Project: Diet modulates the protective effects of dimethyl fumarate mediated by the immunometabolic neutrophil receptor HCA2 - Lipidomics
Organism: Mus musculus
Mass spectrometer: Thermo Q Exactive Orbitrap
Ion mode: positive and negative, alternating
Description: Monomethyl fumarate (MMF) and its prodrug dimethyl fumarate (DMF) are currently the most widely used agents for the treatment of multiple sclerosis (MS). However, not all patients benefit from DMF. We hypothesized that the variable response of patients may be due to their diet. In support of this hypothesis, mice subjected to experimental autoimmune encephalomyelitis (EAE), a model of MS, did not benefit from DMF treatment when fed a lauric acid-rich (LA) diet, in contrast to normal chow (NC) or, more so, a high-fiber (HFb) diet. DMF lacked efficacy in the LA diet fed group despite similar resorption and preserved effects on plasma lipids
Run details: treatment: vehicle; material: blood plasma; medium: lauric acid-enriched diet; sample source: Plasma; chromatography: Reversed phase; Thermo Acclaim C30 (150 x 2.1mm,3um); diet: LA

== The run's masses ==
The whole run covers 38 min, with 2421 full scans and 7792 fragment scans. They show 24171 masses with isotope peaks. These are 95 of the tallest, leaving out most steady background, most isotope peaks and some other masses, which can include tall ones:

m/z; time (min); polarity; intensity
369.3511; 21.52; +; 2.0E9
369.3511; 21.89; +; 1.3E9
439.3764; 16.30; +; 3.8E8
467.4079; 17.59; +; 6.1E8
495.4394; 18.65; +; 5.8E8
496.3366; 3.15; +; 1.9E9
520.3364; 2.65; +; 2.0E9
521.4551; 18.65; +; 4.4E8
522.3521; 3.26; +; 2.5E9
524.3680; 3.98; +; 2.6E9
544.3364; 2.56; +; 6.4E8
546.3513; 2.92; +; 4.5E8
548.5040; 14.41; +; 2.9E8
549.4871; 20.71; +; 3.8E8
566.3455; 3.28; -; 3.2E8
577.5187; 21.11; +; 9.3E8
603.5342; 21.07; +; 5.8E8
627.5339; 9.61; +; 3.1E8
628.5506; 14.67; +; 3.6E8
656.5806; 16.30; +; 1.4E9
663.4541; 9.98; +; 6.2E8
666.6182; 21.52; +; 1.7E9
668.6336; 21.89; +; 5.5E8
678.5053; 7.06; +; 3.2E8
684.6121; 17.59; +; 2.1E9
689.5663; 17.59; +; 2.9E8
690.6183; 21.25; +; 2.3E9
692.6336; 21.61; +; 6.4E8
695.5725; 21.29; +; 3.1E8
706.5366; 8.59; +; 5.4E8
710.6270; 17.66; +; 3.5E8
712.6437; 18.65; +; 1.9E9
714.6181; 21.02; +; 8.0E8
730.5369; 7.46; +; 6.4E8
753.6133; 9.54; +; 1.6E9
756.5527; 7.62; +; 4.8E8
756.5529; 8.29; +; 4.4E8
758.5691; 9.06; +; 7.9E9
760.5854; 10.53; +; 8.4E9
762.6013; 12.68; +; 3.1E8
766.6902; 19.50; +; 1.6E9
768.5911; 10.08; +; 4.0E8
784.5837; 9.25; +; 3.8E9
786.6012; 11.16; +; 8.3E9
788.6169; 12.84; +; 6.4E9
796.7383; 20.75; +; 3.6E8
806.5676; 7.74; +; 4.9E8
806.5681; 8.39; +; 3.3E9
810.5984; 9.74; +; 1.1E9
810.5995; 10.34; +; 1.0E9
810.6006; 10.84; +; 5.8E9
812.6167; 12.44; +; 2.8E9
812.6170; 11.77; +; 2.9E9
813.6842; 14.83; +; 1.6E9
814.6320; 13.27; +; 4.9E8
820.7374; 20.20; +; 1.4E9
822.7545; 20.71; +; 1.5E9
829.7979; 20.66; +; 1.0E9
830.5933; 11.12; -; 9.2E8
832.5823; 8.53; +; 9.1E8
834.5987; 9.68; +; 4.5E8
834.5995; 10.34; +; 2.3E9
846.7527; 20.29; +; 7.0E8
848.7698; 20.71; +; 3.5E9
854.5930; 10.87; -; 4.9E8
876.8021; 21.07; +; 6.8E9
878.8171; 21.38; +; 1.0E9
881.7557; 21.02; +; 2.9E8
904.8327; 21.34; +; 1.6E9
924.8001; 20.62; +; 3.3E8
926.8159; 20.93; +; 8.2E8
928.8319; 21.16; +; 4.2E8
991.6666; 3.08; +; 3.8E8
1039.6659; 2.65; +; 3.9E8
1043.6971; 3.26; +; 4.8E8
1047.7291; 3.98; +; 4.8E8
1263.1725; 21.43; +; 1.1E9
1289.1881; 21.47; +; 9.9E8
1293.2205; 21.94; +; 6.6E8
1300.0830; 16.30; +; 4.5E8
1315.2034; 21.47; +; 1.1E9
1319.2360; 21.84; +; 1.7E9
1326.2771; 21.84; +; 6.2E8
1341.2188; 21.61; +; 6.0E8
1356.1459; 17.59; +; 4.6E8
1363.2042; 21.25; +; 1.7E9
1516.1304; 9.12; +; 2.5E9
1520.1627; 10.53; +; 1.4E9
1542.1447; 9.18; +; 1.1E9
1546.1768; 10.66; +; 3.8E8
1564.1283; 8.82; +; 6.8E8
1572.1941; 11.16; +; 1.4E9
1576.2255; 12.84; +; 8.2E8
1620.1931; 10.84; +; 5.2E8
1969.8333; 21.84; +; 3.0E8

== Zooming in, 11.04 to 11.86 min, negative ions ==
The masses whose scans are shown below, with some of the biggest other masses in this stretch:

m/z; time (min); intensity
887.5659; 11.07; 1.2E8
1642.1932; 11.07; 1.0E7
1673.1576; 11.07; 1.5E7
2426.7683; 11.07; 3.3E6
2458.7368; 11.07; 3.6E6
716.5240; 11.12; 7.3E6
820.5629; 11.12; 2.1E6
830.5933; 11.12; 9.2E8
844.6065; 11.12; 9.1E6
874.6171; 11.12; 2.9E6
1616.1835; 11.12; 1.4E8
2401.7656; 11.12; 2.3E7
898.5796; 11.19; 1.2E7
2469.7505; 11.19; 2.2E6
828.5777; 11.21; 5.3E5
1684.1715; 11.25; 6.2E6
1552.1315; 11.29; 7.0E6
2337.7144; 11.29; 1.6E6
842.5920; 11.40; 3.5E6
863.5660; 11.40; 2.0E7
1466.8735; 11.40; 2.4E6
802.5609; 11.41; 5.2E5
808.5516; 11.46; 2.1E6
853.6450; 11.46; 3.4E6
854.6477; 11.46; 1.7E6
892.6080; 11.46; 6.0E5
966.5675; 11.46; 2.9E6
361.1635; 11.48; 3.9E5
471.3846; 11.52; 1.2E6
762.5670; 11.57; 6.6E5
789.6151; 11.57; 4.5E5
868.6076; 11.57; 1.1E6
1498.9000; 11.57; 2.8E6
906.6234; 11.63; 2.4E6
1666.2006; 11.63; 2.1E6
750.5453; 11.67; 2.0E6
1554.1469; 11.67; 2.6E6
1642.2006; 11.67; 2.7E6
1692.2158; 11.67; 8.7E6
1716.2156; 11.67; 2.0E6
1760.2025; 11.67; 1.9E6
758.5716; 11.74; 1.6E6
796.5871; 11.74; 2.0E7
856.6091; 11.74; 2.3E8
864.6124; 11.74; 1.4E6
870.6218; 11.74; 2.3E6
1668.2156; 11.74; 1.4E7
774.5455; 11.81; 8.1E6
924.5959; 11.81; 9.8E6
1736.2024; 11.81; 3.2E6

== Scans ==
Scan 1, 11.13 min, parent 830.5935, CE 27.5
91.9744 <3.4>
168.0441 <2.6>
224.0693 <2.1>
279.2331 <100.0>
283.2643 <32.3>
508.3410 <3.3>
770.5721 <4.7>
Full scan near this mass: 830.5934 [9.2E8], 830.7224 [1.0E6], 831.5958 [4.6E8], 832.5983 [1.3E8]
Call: [M+HCOO]- of PC 18:0_18:2, C44H84NO8P (rule-based lipid annotation).
Fragment ions: m/z 279.2331 C18H31O2-; m/z 283.2643 C18H35O2-; m/z 770.5721 C43H81NO8P- (loss of C2H4O2)

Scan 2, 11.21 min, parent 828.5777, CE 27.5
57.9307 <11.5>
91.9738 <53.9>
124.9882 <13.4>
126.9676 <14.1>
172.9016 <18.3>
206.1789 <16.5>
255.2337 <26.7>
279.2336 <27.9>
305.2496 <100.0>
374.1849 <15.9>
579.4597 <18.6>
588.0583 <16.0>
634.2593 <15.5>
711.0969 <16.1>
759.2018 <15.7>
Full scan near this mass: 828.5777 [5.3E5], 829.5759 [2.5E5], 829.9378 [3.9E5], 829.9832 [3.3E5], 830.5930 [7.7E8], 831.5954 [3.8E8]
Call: Probably PC 36:3, C44H82NO8P, as [M+HCOO]-.

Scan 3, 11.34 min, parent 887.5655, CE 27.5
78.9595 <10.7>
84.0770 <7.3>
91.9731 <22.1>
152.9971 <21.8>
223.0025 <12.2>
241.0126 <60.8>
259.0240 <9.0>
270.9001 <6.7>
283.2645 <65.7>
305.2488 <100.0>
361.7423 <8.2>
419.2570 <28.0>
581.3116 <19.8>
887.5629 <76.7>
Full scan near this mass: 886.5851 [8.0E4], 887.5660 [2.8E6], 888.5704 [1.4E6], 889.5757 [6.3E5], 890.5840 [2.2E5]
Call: phosphatidylinositol; PI 18:0_20:3; C47H85O13P; [M-H]-.
Fragment ions: m/z 78.9595 O3P-; m/z 152.9971 C3H6O5P-; m/z 241.0126 C6H10O8P-; m/z 283.2645 C18H35O2-; m/z 305.2488 C20H33O2-; m/z 581.3116 C27H50O11P-; m/z 887.5629 precursor

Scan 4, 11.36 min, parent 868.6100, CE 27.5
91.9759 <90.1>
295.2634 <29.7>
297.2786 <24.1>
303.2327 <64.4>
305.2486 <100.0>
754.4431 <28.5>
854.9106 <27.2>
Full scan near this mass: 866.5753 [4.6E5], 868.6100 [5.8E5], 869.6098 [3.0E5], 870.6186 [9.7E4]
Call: C48H87NO10P-; most likely C47H86NO8P as [M+HCOO]-. No structure assigned. (p = 0.93). Class: Glycerophospholipids.
Fragment ions: m/z 295.2634 C19H35O2-; m/z 297.2786 C19H37O2-; m/z 303.2327 C20H31O2-; m/z 305.2486 C20H33O2-

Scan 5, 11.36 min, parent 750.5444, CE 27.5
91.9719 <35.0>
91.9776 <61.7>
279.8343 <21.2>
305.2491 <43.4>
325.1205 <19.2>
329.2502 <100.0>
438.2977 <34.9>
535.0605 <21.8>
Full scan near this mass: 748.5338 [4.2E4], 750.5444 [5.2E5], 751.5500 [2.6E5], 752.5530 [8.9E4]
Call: C43H77NO7P-; most likely C43H78NO7P as [M-H]-. No structure assigned. (p = 0.98). Class: Glycerophospholipids.
Fragment ions: m/z 305.2491 C20H33O2-; m/z 325.1205 C16H22O5P-; m/z 329.2502 C22H33O2-; m/z 438.2977 C21H45NO6P-

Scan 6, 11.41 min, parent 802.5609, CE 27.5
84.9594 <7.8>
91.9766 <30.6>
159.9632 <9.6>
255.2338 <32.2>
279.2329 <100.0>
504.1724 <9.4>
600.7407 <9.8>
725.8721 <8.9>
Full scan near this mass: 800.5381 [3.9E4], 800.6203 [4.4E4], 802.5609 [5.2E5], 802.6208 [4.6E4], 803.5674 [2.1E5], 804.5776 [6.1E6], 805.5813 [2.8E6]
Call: C43H81NO10P-; most likely C42H80NO8P as [M+HCOO]-. No structure assigned. (p = 0.77).
Fragment ions: m/z 255.2338 C16H31O2-; m/z 279.2329 C18H31O2-

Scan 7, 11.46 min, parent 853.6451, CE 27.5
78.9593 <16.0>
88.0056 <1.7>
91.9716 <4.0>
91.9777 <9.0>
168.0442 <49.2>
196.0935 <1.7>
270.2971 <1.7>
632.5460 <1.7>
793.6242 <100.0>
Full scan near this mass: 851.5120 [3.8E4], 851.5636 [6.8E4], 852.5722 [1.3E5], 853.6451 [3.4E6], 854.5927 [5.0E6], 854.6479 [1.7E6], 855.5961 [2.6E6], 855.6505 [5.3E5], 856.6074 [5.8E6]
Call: Probably SM 42:4;O2, C47H89N2O6P, as [M+HCOO]-. (p = 0.88).
Fragment ions: m/z 78.9593 O3P-; m/z 168.0442 C4H11NO4P-; m/z 793.6242 C46H86N2O6P- (loss of C2H4O2)

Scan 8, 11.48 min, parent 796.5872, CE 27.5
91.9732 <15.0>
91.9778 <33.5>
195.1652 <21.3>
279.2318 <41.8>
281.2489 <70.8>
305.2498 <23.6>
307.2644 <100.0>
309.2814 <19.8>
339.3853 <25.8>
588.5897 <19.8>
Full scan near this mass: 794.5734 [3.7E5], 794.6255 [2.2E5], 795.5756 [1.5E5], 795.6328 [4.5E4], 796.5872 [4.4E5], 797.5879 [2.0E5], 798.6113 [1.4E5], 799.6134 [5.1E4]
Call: C45H83NO8P-; most likely C45H84NO8P as [M-H]-. No structure assigned. (p = 0.95). Class: Glycerophospholipids.
Fragment ions: m/z 279.2318 C18H31O2-; m/z 281.2489 C18H33O2-; m/z 305.2498 C20H33O2-; m/z 307.2644 C20H35O2-; m/z 309.2814 C20H37O2-

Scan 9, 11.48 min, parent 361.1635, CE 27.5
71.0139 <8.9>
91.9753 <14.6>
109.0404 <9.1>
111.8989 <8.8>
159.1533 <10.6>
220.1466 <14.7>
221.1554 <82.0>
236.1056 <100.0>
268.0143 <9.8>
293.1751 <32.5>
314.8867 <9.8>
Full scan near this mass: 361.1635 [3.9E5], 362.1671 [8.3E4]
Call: Formula candidates: C20H25O6- 0.53. Top candidate: [M-H]- of C20H26O6. Assuming C20H25O6-: assigned product ions: 221.1554 C14H21O2-, 71.0139 C3H3O2-.

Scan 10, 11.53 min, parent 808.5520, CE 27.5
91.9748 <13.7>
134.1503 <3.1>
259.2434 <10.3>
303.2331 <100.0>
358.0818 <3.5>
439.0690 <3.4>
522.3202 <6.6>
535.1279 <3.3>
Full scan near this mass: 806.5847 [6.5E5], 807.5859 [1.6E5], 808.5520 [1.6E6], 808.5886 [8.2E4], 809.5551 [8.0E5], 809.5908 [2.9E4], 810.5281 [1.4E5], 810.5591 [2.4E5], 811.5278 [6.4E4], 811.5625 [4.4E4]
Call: C45H79NO9P-; most likely C45H80NO9P as [M-H]-. No structure assigned. (p = 0.84). Class: Glycerophospholipids.
Candidates for C45H80NO9P [M-H]-, with the chance of each: CCCCCC=CCC=CCC=CCC=CCCCC(=O)OC(COC(C)=O)COP(=O)(O)OCCNC(=O)CCCCCCCCCCCCCCCCC: 19%; CCCCCC=CCC=CCC=CCC=CCCCC(=O)OCC(COP(=O)(O)OCCNC(=O)CCCCCCCCCCCCCCCCC)OC(C)=O: 12%; CCCCCC=CCC=CCC=CCC=CCCCC(=O)OCC(COP(=O)(O)OCCNC(=O)CCCCCCC)OC(=O)CCCCCCCCCCC: 3%; CCCCCC=CCC=CCC=CCC=CCCCC(=O)OCC(COP(=O)(O)OCCNC(=O)CCCCC)OC(=O)CCCCCCCCCCCCC: 3%; none of these: 63%
Fragment ions: m/z 259.2434 C19H31-; m/z 303.2331 C20H31O2-; m/z 522.3202 C25H49NO8P-

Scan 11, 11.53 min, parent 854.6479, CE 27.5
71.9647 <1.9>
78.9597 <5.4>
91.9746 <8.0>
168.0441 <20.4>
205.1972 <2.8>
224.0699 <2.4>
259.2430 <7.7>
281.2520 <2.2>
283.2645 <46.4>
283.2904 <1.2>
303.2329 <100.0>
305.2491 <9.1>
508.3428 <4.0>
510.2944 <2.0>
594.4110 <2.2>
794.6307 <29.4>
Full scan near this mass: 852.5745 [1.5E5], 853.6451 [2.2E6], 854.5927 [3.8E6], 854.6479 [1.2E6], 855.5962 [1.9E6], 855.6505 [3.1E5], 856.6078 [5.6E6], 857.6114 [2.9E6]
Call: Probably SM 42:4;O2, C47H89N2O6P, as [M+HCOO]-. What was isolated is the M+1 isotope of that ion. (p = 0.82) The spectrum may be mixed.

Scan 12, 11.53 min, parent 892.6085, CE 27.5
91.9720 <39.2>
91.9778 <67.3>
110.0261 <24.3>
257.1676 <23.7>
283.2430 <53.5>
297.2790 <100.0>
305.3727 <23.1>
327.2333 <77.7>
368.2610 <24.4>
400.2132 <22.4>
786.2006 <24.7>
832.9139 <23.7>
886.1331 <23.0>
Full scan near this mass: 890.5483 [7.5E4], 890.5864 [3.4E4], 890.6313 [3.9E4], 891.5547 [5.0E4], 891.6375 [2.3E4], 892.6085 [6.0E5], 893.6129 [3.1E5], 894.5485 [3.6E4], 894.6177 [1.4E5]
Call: C50H87NO10P-; most likely C49H86NO8P as [M+HCOO]-. No structure assigned. (p = 0.81). Class: Glycerophospholipids.
Fragment ions: m/z 110.0261 C5H4NO2-; m/z 283.2430 C21H31-; m/z 297.2790 C19H37O2-

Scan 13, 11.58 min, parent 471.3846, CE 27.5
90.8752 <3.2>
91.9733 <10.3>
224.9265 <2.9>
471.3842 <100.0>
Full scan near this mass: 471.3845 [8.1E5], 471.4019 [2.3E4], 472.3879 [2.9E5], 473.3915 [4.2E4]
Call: Best ion formula, uncertain: C31H51O3-.

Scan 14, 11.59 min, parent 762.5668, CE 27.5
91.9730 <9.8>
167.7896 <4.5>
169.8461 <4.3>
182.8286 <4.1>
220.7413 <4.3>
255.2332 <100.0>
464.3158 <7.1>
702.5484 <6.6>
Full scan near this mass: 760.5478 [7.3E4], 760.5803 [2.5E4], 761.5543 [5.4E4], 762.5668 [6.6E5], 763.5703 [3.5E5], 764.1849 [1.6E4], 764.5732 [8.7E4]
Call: C41H81NO9P-; most likely C40H80NO7P as [M+HCOO]-. No structure assigned. (p = 0.85). Class: Glycerophospholipids.
Fragment ions: m/z 255.2332 C16H31O2-; m/z 464.3158 C23H47NO6P-; m/z 702.5484 C39H77NO7P- (loss of C2H4O2)

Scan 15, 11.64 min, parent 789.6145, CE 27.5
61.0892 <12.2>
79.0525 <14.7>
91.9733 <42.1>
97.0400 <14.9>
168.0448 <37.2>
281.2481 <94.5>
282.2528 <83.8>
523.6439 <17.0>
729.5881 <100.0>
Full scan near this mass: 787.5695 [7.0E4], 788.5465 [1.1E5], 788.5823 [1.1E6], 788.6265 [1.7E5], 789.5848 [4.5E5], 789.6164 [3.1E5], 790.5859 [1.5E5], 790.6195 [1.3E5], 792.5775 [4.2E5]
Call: Best ion formula, uncertain: C43H86N2O8P-. (p = 0.85) The spectrum may be mixed.
Fragment ions: m/z 97.0400 C4H5N2O-; m/z 281.2481 C18H33O2-

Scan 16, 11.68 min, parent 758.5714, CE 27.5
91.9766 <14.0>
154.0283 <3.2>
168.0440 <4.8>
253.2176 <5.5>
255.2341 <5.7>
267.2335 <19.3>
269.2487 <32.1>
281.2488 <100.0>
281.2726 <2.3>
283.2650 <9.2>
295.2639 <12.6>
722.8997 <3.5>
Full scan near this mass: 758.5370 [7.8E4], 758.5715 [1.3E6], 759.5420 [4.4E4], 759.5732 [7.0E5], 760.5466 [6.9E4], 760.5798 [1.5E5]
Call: C42H81NO8P-; most likely C42H82NO8P as [M-H]-. No structure assigned. (p = 0.97). Class: Glycerophospholipids.
Fragment ions: m/z 168.0440 C4H11NO4P-; m/z 253.2176 C16H29O2-; m/z 255.2341 C16H31O2-; m/z 267.2335 C17H31O2-; m/z 269.2487 C17H33O2-; m/z 281.2488 C18H33O2-; m/z 283.2650 C18H35O2-; m/z 295.2639 C19H35O2-

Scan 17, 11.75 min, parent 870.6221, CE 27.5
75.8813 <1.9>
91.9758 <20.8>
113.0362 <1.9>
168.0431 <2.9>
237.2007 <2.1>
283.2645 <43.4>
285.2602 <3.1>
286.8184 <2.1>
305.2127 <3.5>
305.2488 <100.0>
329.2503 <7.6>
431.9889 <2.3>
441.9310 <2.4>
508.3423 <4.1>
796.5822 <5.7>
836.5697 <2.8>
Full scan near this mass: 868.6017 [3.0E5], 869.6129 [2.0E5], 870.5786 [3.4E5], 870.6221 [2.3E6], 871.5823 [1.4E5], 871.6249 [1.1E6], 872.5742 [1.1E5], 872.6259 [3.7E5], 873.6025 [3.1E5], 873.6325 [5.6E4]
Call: [M+CH3COO]- of PC 18:0_20:3, C46H86NO8P (rule-based lipid annotation).
Fragment ions: m/z 283.2645 C18H35O2-; m/z 305.2488 C20H33O2-; m/z 329.2503 C22H33O2-; m/z 508.3423 C25H51NO7P-; m/z 796.5822 C45H83NO8P- (loss of C3H6O2)

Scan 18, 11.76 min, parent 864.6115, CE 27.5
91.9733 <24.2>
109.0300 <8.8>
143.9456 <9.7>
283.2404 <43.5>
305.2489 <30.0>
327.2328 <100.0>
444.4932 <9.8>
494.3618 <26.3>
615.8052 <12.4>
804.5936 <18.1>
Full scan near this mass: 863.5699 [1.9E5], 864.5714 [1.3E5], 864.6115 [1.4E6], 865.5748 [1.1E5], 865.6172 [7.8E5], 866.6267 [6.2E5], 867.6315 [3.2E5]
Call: A weak lead: PC O-40:6, C48H86NO7P, [M+HCOO]-. (p = 0.69).
Fragment ions: m/z 109.0300 C6H5O2-; m/z 305.2489 C20H33O2-; m/z 804.5936 C47H83NO7P- (loss of C2H4O2)

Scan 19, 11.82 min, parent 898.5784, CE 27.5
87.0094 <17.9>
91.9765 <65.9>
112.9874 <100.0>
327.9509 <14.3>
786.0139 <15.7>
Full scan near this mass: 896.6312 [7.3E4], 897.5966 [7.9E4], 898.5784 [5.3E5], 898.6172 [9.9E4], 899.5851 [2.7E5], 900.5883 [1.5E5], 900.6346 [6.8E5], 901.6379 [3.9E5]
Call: This mass peaks at the same time as that of scan 1, and the two masses fit one molecule, C44H84NO8P, as [M+HCOO]- there and [M+HCOO+HCOONa]- here. So this ion is probably C46H86NNaO12P-.
Fragment ions: m/z 87.0094 C3H3O3-

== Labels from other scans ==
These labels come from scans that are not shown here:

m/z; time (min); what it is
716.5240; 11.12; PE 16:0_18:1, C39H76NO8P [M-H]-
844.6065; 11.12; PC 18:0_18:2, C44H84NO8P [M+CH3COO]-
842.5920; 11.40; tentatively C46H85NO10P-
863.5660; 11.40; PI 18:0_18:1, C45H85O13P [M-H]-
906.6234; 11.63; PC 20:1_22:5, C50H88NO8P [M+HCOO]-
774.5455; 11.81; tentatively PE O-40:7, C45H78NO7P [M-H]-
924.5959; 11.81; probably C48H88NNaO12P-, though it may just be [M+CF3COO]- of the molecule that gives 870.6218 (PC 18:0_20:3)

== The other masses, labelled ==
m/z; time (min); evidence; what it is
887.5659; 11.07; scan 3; PI 18:0_20:3, C47H85O13P [M-H]-
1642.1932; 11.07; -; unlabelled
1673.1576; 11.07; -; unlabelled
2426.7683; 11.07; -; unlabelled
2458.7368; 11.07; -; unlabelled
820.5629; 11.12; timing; probably [M+Cl]- of the molecule that gives 830.5933 (PC 18:0_18:2)
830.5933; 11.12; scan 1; PC 18:0_18:2, C44H84NO8P [M+HCOO]-
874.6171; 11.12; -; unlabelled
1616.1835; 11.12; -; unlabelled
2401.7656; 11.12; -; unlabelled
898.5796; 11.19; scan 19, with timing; probably [M+HCOO+HCOONa]- of the molecule that gives 830.5933 (PC 18:0_18:2)
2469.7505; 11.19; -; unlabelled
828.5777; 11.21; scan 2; likely PC 36:3, C44H82NO8P [M+HCOO]-
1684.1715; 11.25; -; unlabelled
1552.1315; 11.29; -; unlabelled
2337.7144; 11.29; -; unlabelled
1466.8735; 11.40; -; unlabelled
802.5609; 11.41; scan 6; probably C42H80NO8P [M+HCOO]-
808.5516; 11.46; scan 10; probably C45H80NO9P [M-H]-
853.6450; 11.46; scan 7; likely SM 42:4;O2, C47H89N2O6P [M+HCOO]-
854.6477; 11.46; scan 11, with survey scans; probably an isotope peak of 853.6450
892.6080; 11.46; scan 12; probably C49H86NO8P [M+HCOO]-
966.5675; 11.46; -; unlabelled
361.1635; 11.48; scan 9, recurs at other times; unlabelled (perhaps background, or a peak's tail)
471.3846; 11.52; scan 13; tentatively C31H51O3-
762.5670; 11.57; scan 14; probably C40H80NO7P [M+HCOO]-
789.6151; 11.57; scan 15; tentatively C43H86N2O8P- (the spectrum may be mixed)
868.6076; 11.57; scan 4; probably C47H86NO8P [M+HCOO]-
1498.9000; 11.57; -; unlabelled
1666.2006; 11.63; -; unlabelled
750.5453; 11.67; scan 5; probably C43H78NO7P [M-H]-
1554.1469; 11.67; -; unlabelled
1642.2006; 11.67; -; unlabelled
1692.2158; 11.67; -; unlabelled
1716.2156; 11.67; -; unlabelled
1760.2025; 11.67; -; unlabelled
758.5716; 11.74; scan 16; probably C42H82NO8P [M-H]-
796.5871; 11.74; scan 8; probably C45H84NO8P [M-H]-
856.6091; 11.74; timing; probably [M+HCOO]- of the molecule that gives 870.6218 (PC 18:0_20:3)
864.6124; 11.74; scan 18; tentatively PC O-40:6, C48H86NO7P [M+HCOO]-
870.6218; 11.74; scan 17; PC 18:0_20:3, C46H86NO8P [M+CH3COO]-
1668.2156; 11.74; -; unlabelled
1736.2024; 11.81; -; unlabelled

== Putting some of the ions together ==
- At 11.12 min, 3 masses probably come from one molecule, PC 18:0_18:2 (C44H84NO8P): 830.5933 [M+HCOO]-, 820.5629 [M+Cl]- and 898.5796 [M+HCOO+HCOONa]-.
- At 11.74 min, 2 masses probably come from one molecule, PC 18:0_20:3 (C46H86NO8P): 870.6218 [M+CH3COO]- and 856.6091 [M+HCOO]-.